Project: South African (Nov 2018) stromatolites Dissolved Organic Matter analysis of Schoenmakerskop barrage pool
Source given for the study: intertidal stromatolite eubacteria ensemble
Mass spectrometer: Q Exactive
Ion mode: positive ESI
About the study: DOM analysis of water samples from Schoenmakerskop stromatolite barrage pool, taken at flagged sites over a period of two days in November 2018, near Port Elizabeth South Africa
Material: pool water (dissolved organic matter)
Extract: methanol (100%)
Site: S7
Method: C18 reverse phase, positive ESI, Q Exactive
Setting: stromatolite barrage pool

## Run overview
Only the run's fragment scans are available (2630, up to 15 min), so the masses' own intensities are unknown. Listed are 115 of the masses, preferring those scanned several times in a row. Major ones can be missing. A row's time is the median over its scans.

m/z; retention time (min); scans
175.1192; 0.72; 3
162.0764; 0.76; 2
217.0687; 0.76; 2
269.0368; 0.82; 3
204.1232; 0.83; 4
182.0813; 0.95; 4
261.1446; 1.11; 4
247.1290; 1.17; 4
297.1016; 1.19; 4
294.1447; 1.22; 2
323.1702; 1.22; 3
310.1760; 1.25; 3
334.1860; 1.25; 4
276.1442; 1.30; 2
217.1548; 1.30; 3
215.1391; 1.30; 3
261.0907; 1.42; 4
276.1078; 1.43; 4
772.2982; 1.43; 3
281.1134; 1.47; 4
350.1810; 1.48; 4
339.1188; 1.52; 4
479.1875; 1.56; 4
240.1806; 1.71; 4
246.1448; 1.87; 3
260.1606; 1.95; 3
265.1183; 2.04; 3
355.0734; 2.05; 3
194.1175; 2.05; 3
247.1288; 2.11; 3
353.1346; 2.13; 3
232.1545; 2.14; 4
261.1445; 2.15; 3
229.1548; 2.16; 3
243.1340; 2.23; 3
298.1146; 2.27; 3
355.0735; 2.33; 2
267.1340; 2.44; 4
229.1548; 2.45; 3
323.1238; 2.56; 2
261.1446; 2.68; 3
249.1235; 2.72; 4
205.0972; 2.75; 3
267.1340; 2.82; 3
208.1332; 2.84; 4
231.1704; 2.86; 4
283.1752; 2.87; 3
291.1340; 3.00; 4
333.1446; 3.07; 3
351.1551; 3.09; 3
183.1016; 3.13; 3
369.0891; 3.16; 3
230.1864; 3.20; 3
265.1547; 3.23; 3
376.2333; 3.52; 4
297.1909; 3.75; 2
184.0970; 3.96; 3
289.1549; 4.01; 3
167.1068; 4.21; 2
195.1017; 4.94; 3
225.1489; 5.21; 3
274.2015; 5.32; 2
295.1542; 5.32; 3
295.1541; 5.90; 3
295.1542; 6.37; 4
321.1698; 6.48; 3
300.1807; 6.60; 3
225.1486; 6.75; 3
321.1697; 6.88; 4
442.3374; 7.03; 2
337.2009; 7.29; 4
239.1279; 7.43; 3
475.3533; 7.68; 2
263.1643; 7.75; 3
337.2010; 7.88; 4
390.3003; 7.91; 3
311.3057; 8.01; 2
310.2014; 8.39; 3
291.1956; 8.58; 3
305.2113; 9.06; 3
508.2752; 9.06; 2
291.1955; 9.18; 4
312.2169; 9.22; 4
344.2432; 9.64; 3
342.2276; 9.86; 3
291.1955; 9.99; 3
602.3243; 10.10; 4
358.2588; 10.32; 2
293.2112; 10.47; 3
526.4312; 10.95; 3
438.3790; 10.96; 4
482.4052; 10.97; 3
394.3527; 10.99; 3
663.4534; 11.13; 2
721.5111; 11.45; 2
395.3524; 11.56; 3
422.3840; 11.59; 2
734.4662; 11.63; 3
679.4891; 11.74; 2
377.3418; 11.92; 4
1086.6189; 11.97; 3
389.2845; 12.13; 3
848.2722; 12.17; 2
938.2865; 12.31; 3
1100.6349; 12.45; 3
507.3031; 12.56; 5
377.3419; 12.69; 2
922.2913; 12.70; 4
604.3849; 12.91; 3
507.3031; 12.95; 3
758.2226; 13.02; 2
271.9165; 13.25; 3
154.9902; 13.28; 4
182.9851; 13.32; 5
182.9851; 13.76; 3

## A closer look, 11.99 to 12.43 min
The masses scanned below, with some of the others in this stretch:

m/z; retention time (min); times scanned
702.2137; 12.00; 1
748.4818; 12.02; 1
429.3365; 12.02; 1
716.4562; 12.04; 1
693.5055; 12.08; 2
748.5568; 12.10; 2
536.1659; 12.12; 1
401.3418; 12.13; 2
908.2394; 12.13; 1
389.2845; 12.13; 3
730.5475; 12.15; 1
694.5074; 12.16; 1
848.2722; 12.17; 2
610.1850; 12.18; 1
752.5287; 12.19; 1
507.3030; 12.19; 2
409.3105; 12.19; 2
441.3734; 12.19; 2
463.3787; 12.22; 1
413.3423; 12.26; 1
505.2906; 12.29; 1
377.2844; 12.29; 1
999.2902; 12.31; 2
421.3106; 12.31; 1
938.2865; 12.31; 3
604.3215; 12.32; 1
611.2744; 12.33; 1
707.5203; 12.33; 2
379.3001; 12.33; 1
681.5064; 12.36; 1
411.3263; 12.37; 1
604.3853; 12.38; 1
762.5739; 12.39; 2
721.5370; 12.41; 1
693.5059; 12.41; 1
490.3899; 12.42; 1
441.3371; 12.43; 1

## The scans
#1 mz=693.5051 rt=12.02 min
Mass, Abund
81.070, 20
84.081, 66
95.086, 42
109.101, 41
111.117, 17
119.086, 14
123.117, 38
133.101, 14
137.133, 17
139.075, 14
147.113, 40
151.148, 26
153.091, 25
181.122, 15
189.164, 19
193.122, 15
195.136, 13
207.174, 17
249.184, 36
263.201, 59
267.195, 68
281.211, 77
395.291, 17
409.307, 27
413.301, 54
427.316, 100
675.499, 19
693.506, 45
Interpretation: Ion C39H69N2O8+, likely [M+H]+ of C39H68N2O8; structure open.
Fragment ions:
693.506 C39H69N2O8+ (precursor)
427.316 C23H43N2O5+
413.301 C22H41N2O5+
409.307 C23H41N2O4+
395.291 C22H39N2O4+
281.211 C17H29O3+
267.195 C16H27O3+
263.201 C17H27O2+
249.184 C16H25O2+
207.174 C14H23O+
193.122 C12H17O2+
189.164 C14H21+
181.122 C11H17O2+
153.091 C9H13O2+
151.148 C11H19+
147.113 C6H15N2O2+
139.075 C8H11O2+
137.133 C10H17+
123.117 C9H15+
119.086 C9H11+
111.117 C8H15+
109.101 C8H13+
95.086 C7H11+
84.081 C5H10N+
81.070 C6H9+

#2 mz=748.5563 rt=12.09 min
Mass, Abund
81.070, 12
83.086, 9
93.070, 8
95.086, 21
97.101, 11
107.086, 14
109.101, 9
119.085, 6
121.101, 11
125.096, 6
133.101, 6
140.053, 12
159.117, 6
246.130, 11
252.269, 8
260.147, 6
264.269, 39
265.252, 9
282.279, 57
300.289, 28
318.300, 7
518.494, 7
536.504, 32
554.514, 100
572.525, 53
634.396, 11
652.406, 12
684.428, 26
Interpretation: Ion C40H78NO11+, likely [M+H]+ of C40H77NO11; structure open.
Chance of each structure for C40H77NO11 [M+H]+:
CCCCCCCCCCCCCCC(O)C(=O)NC(COC1OC(C(=O)O)C(O)C(O)C1O)C(O)C(O)CCCCCCCCCCCCCC (in silico) (0.15)
CCCCCCCCCCCCCCC(O)C(=O)NC(COC1OC(C(=O)O)C(O)C(O)C1O)C(O)C(O)CCCCCCCCCCCC(C)C (in silico) (0.04)
none of these (0.81)
Fragment ions:
572.525 C34H70NO5+
554.514 C34H68NO4+
536.504 C34H66NO3+
518.494 C34H64NO2+
318.300 C18H40NO3+
300.289 C18H38NO2+
282.279 C18H36NO+
265.252 C18H33O+
264.269 C18H34N+
252.269 C17H34N+
159.117 C12H15+
125.096 C8H13O+
119.085 C9H11+
109.101 C8H13+
107.086 C8H11+
97.101 C7H13+
95.086 C7H11+
93.070 C7H9+
83.086 C6H11+
81.070 C6H9+

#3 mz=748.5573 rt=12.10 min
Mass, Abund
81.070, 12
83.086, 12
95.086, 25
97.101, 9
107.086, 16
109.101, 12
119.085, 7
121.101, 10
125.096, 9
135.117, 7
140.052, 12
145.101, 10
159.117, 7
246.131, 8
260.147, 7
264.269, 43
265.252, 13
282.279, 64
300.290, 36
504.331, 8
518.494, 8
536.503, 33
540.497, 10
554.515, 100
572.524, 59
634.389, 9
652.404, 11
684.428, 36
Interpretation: Ion C40H78NO11+, likely [M+H]+ of C40H77NO11; structure open.
Chance of each structure for C40H77NO11 [M+H]+:
CCCCCCCCCCCCCCC(O)C(=O)NC(COC1OC(C(=O)O)C(O)C(O)C1O)C(O)C(O)CCCCCCCCCCCCCC (in silico) (0.15)
CCCCCCCCCCCCCCC(O)C(=O)NC(COC1OC(C(=O)O)C(O)C(O)C1O)C(O)C(O)CCCCCCCCCCCC(C)C (in silico) (0.04)
none of these (0.81)
Fragment ions:
572.524 C34H70NO5+
554.515 C34H68NO4+
540.497 C33H66NO4+
536.503 C34H66NO3+
518.494 C34H64NO2+
300.290 C18H38NO2+
282.279 C18H36NO+
265.252 C18H33O+
264.269 C18H34N+
159.117 C12H15+
135.117 C10H15+
125.096 C8H13O+
119.085 C9H11+
109.101 C8H13+
107.086 C8H11+
97.101 C7H13+
95.086 C7H11+
83.086 C6H11+
81.070 C6H9+

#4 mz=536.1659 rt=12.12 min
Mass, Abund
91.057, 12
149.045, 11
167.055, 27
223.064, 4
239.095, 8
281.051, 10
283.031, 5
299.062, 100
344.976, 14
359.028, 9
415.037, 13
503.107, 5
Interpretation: Likely siloxane background ion.

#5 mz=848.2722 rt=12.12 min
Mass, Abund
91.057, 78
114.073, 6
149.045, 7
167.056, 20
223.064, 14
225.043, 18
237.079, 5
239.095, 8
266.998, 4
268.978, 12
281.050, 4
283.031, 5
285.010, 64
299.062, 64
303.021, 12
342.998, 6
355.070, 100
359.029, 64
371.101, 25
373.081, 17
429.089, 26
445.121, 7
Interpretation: Likely siloxane background ion.

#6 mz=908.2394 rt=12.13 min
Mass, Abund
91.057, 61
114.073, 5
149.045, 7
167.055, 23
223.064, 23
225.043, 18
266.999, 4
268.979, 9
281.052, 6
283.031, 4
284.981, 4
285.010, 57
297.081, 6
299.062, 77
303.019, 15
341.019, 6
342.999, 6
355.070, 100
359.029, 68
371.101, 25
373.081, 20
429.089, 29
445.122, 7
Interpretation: Likely siloxane background ion.

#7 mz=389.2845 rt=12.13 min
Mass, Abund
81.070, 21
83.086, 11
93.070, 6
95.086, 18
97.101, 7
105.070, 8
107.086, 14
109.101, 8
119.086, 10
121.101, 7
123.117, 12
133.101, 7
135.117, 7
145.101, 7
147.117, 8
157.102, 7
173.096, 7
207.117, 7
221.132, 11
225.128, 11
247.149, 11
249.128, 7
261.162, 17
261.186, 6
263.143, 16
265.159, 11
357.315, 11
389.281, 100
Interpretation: Small ions: 157.102 C12H13+, 147.117 C11H15+, 135.117 C10H15+, 123.117 C9H15+, 109.101 C8H13+, 107.086 C8H11+, 105.070 C8H9+, 97.101 C7H13+, 95.086 C7H11+, 93.070 C7H9+, 83.086 C6H11+, 81.070 C6H9+. No confident formula. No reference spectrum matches.

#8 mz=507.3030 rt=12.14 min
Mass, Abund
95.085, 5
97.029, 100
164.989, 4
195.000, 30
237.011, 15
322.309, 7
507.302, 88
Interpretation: Small ions: 97.029 C5H5O2+. Formula candidates: C22H43N4O9+, score 0.46. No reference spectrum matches.

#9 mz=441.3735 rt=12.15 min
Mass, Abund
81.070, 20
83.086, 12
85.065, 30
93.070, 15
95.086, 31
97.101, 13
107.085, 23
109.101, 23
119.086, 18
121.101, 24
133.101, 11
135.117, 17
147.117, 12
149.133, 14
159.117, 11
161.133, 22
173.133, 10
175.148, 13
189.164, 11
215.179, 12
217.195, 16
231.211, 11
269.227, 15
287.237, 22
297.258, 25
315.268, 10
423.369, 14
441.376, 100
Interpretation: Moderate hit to Protopanaxatriol, C1CC2(C)C(C(O)CC3C4(C)CCC(O)C(C)(C)C4C(O)CC32C)C1C(C)(O)CCC=C(C)C; C30H52O4 as [M+H-2H2O]+. The formula is firmer than the structure.
Fragment ions:
441.376 C30H49O2+ (precursor)
269.227 C20H29+
217.195 C16H25+
215.179 C16H23+
189.164 C14H21+
175.148 C13H19+
173.133 C13H17+
161.133 C12H17+
159.117 C12H15+
149.133 C11H17+
147.117 C11H15+
135.117 C10H15+
119.086 C9H11+
109.101 C8H13+
107.085 C8H11+
95.086 C7H11+
93.070 C7H9+
83.086 C6H11+
81.070 C6H9+

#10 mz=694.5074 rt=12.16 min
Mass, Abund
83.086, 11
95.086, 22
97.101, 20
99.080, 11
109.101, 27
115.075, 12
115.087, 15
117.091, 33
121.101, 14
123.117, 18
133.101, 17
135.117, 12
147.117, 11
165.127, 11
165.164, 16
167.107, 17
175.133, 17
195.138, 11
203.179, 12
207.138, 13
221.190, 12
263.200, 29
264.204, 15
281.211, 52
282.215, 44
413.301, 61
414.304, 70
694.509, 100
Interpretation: Best ion formula, uncertain: C39H69N2O8+. What was isolated is the M+1 isotope of that ion.

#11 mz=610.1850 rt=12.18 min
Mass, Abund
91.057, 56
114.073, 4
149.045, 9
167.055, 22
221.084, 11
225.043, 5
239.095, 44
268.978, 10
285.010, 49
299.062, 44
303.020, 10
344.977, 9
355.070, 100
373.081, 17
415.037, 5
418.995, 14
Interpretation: Likely siloxane background ion.

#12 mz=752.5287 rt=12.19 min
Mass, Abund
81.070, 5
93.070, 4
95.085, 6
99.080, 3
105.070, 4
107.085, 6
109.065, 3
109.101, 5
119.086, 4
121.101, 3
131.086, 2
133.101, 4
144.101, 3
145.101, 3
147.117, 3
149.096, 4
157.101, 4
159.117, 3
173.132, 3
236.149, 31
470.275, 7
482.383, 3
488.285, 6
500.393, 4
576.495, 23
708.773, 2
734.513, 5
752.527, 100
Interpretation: [M+Na]+ of C40H75NO10; a weak lead is CCCCCCC=CCCCCCCCCCC(O)C(COC1OC(C(=O)O)C(O)C(O)C1O)NC(=O)C(O)CCCCCCCCCCCC or something close to it. This ion alone may not settle the call.
Fragment ions:
752.527 C40H75NNaO10+ (precursor)
576.495 C34H67NNaO4+
488.285 C24H42NO9+
482.383 C28H52NO5+
470.275 C24H40NO8+
236.149 C10H22NO5+
173.132 C13H17+
159.117 C12H15+
157.101 C12H13+
149.096 C10H13O+
147.117 C11H15+
144.101 C7H14NO2+
131.086 C10H11+
119.086 C9H11+
109.101 C8H13+
109.065 C7H9O+
107.085 C8H11+
105.070 C8H9+
99.080 C6H11O+
95.085 C7H11+
93.070 C7H9+
81.070 C6H9+

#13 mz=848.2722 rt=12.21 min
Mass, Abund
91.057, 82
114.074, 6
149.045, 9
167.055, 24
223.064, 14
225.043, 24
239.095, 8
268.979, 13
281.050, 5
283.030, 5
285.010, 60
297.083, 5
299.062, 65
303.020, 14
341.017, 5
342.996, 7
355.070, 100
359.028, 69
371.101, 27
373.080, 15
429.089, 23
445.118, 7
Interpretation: Likely siloxane background ion.

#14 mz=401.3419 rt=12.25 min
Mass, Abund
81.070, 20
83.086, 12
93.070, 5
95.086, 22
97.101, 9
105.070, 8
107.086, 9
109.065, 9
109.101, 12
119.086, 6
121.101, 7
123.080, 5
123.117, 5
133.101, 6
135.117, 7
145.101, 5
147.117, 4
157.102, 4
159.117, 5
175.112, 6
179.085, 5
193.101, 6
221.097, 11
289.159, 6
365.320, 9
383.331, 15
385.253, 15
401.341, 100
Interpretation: Ion C27H45O2+, likely [M+H]+ of C27H44O2; structure open. Class: Steroids and steroid derivatives.
Fragment ions:
401.341 C27H45O2+ (precursor)
383.331 C27H43O+ (H2O lost)
365.320 C27H41+ (2 H2O lost)
175.112 C12H15O+
159.117 C12H15+
157.102 C12H13+
147.117 C11H15+
135.117 C10H15+
123.117 C9H15+
119.086 C9H11+
109.101 C8H13+
109.065 C7H9O+
107.086 C8H11+
105.070 C8H9+
97.101 C7H13+
95.086 C7H11+
93.070 C7H9+
83.086 C6H11+
81.070 C6H9+

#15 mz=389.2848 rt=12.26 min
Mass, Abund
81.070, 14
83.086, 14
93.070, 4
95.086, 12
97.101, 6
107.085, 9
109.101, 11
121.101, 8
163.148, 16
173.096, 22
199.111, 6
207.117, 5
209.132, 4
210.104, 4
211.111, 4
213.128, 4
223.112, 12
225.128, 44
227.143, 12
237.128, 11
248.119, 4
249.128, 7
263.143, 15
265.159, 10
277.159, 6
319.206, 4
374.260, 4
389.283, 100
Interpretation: Best ion formula, uncertain: C28H37O+. Class: Steroids and steroid derivatives. This scan alone may not settle the call.
Fragment ions:
389.283 C28H37O+ (precursor)
319.206 C23H27O+ (C5H10 lost)
277.159 C20H21O+
265.159 C19H21O+
263.143 C19H19O+
249.128 C18H17O+
237.128 C17H17O+
227.143 C16H19O+
225.128 C16H17O+
223.112 C16H15O+
213.128 C15H17O+
211.111 C15H15O+
210.104 C15H14O+•
209.132 C16H17+
207.117 C16H15+
199.111 C14H15O+
173.096 C12H13O+
163.148 C12H19+
109.101 C8H13+
107.085 C8H11+
97.101 C7H13+
95.086 C7H11+
93.070 C7H9+
83.086 C6H11+
81.070 C6H9+

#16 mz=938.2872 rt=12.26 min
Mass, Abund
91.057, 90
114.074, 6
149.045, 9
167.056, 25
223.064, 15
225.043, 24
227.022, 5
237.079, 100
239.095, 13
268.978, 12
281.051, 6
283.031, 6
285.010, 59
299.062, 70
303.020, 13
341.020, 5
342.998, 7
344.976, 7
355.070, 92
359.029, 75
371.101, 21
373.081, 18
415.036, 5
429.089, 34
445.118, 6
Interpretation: Likely siloxane background ion.

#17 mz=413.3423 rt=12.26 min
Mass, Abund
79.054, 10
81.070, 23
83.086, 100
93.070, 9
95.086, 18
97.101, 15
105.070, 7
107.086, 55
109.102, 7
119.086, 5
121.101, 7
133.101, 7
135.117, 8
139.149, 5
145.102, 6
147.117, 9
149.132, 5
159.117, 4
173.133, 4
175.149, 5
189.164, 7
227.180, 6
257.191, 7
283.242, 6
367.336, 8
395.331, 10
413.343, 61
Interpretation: Composition C28H45O2+; not identified further.
Fragment ions:
413.343 C28H45O2+ (precursor)
395.331 C28H43O+ (H2O lost)
367.336 C27H43+ (CH2O2 lost)
283.242 C21H31+
227.180 C17H23+
189.164 C14H21+
175.149 C13H19+
173.133 C13H17+
159.117 C12H15+
149.132 C11H17+
147.117 C11H15+
139.149 C10H19+
135.117 C10H15+
119.086 C9H11+
109.102 C8H13+
107.086 C8H11+
105.070 C8H9+
97.101 C7H13+
95.086 C7H11+
93.070 C7H9+
83.086 C6H11+
81.070 C6H9+
79.054 C6H7+

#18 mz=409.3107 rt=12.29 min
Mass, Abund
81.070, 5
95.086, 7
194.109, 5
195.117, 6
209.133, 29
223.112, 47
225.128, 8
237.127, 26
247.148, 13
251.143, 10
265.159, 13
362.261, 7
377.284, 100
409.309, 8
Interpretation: Best ion formula, uncertain: C28H41O2+. This scan alone may not settle the call.
Fragment ions:
409.309 C28H41O2+ (precursor)
377.284 C27H37O+ (CH4O lost)
265.159 C19H21O+
251.143 C18H19O+
237.127 C17H17O+
225.128 C16H17O+
223.112 C16H15O+
209.133 C16H17+
195.117 C15H15+
95.086 C7H11+
81.070 C6H9+

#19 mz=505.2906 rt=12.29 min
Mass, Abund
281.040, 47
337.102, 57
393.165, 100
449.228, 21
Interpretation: Best ion formula, uncertain: C29H46O3PS+.
Chance of each structure for C29H45O3PS [M+H]+:
CSP(=O)(Oc1ccc(C(C)(C)C)cc1C(C)(C)C)Oc1ccc(C(C)(C)C)cc1C(C)(C)C (in silico) (0.16)
none of these (0.84)
Fragment ions:
449.228 C25H38O3PS+ (C4H8 lost)
393.165 C21H30O3PS+
337.102 C17H22O3PS+
281.040 C13H14O3PS+

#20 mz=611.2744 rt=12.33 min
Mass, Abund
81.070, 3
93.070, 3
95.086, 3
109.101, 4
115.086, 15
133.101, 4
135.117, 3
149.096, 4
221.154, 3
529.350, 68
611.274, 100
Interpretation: Small ions: 149.096 C10H13O+, 115.086 C5H11N2O+, 109.101 C8H13+. No confident formula. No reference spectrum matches.

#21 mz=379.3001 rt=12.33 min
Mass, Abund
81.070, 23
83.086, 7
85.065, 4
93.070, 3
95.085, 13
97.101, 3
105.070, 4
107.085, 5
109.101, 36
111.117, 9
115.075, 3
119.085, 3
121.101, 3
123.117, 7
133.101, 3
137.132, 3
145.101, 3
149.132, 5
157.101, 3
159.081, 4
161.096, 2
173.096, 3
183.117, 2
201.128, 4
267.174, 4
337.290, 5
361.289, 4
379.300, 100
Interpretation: Composition C27H39O+; not identified further. Class: Steroids and steroid derivatives.
Fragment ions:
379.300 C27H39O+ (precursor)
361.289 C27H37+ (H2O lost)
267.174 C19H23O+
201.128 C14H17O+
183.117 C14H15+
173.096 C12H13O+
161.096 C11H13O+
159.081 C11H11O+
157.101 C12H13+
149.132 C11H17+
137.132 C10H17+
123.117 C9H15+
119.085 C9H11+
111.117 C8H15+
109.101 C8H13+
107.085 C8H11+
105.070 C8H9+
97.101 C7H13+
95.085 C7H11+
93.070 C7H9+
85.065 C5H9O+
83.086 C6H11+
81.070 C6H9+

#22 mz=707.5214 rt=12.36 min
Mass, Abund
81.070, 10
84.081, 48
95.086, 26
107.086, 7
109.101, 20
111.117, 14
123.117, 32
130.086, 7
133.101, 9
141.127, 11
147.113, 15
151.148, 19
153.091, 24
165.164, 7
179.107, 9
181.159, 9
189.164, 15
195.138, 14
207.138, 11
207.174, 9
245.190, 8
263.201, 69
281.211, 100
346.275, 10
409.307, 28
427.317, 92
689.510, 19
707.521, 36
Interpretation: Ion C40H71N2O8+, likely [M+H]+ of C40H70N2O8; structure open.
Fragment ions:
707.521 C40H71N2O8+ (precursor)
689.510 C40H69N2O7+ (H2O lost)
427.317 C23H43N2O5+
409.307 C23H41N2O4+
346.275 C22H36NO2+
281.211 C17H29O3+
263.201 C17H27O2+
245.190 C17H25O+
207.174 C14H23O+
207.138 C13H19O2+
195.138 C12H19O2+
189.164 C14H21+
181.159 C12H21O+
179.107 C11H15O2+
165.164 C12H21+
153.091 C9H13O2+
151.148 C11H19+
147.113 C6H15N2O2+
141.127 C9H17O+
130.086 C6H12NO2+
123.117 C9H15+
111.117 C8H15+
109.101 C8H13+
107.086 C8H11+
95.086 C7H11+
84.081 C5H10N+
81.070 C6H9+

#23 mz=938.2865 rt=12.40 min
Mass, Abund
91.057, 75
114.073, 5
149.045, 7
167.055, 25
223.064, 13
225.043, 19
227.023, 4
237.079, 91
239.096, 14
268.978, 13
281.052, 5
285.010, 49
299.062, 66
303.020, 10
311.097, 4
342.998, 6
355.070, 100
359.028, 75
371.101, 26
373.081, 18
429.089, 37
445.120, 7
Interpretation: Likely siloxane background ion.

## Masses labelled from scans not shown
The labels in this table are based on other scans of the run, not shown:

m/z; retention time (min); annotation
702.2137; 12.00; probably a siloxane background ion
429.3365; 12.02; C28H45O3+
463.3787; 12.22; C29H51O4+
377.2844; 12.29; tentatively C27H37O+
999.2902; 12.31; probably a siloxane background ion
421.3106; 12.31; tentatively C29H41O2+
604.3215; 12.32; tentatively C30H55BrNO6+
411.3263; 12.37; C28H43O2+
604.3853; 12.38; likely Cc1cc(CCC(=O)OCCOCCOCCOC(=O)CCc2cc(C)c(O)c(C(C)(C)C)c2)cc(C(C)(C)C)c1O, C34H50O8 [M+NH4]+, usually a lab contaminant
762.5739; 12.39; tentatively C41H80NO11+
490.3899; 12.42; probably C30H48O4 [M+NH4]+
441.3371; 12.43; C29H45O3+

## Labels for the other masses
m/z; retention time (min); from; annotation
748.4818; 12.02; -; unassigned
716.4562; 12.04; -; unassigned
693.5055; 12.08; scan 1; probably C39H68N2O8 [M+H]+
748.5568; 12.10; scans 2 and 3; probably C40H77NO11 [M+H]+
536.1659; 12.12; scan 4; probably a siloxane background ion
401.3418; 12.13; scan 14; probably C27H44O2 [M+H]+
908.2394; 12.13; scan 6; probably a siloxane background ion
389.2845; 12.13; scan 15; tentatively C28H37O+
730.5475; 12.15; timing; probably [M+H]+ of the molecule that gives 752.5287 (C40H75NO10)
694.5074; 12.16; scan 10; perhaps an isotope peak of C39H69N2O8+
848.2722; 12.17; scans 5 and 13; probably a siloxane background ion
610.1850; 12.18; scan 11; probably a siloxane background ion
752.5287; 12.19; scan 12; tentatively CCCCCCC=CCCCCCCCCCC(O)C(COC1OC(C(=O)O)C(O)C(O)C1O)NC(=O)C(O)CCCCCCCCCCCC or an isomer, C40H75NO10 [M+Na]+
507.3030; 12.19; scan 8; unassigned
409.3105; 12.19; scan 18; tentatively C28H41O2+
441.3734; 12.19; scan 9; tentatively Protopanaxatriol or an isomer, C30H52O4 [M+H-2H2O]+
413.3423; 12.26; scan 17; C28H45O2+
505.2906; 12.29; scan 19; tentatively C29H46O3PS+
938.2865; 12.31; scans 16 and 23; probably a siloxane background ion
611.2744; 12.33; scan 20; unassigned
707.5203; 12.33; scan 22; probably C40H70N2O8 [M+H]+
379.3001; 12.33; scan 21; C27H39O+
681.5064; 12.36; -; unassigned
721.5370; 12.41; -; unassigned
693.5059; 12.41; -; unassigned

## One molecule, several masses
- At 12.19 min, 2 masses probably come from one molecule, tentatively CCCCCCC=CCCCCCCCCCC(O)C(COC1OC(C(=O)O)C(O)C(O)C1O)NC(=O)C(O)CCCCCCCCCCCC or an isomer (C40H75NO10): 752.5287 [M+Na]+ and 730.5475 [M+H]+.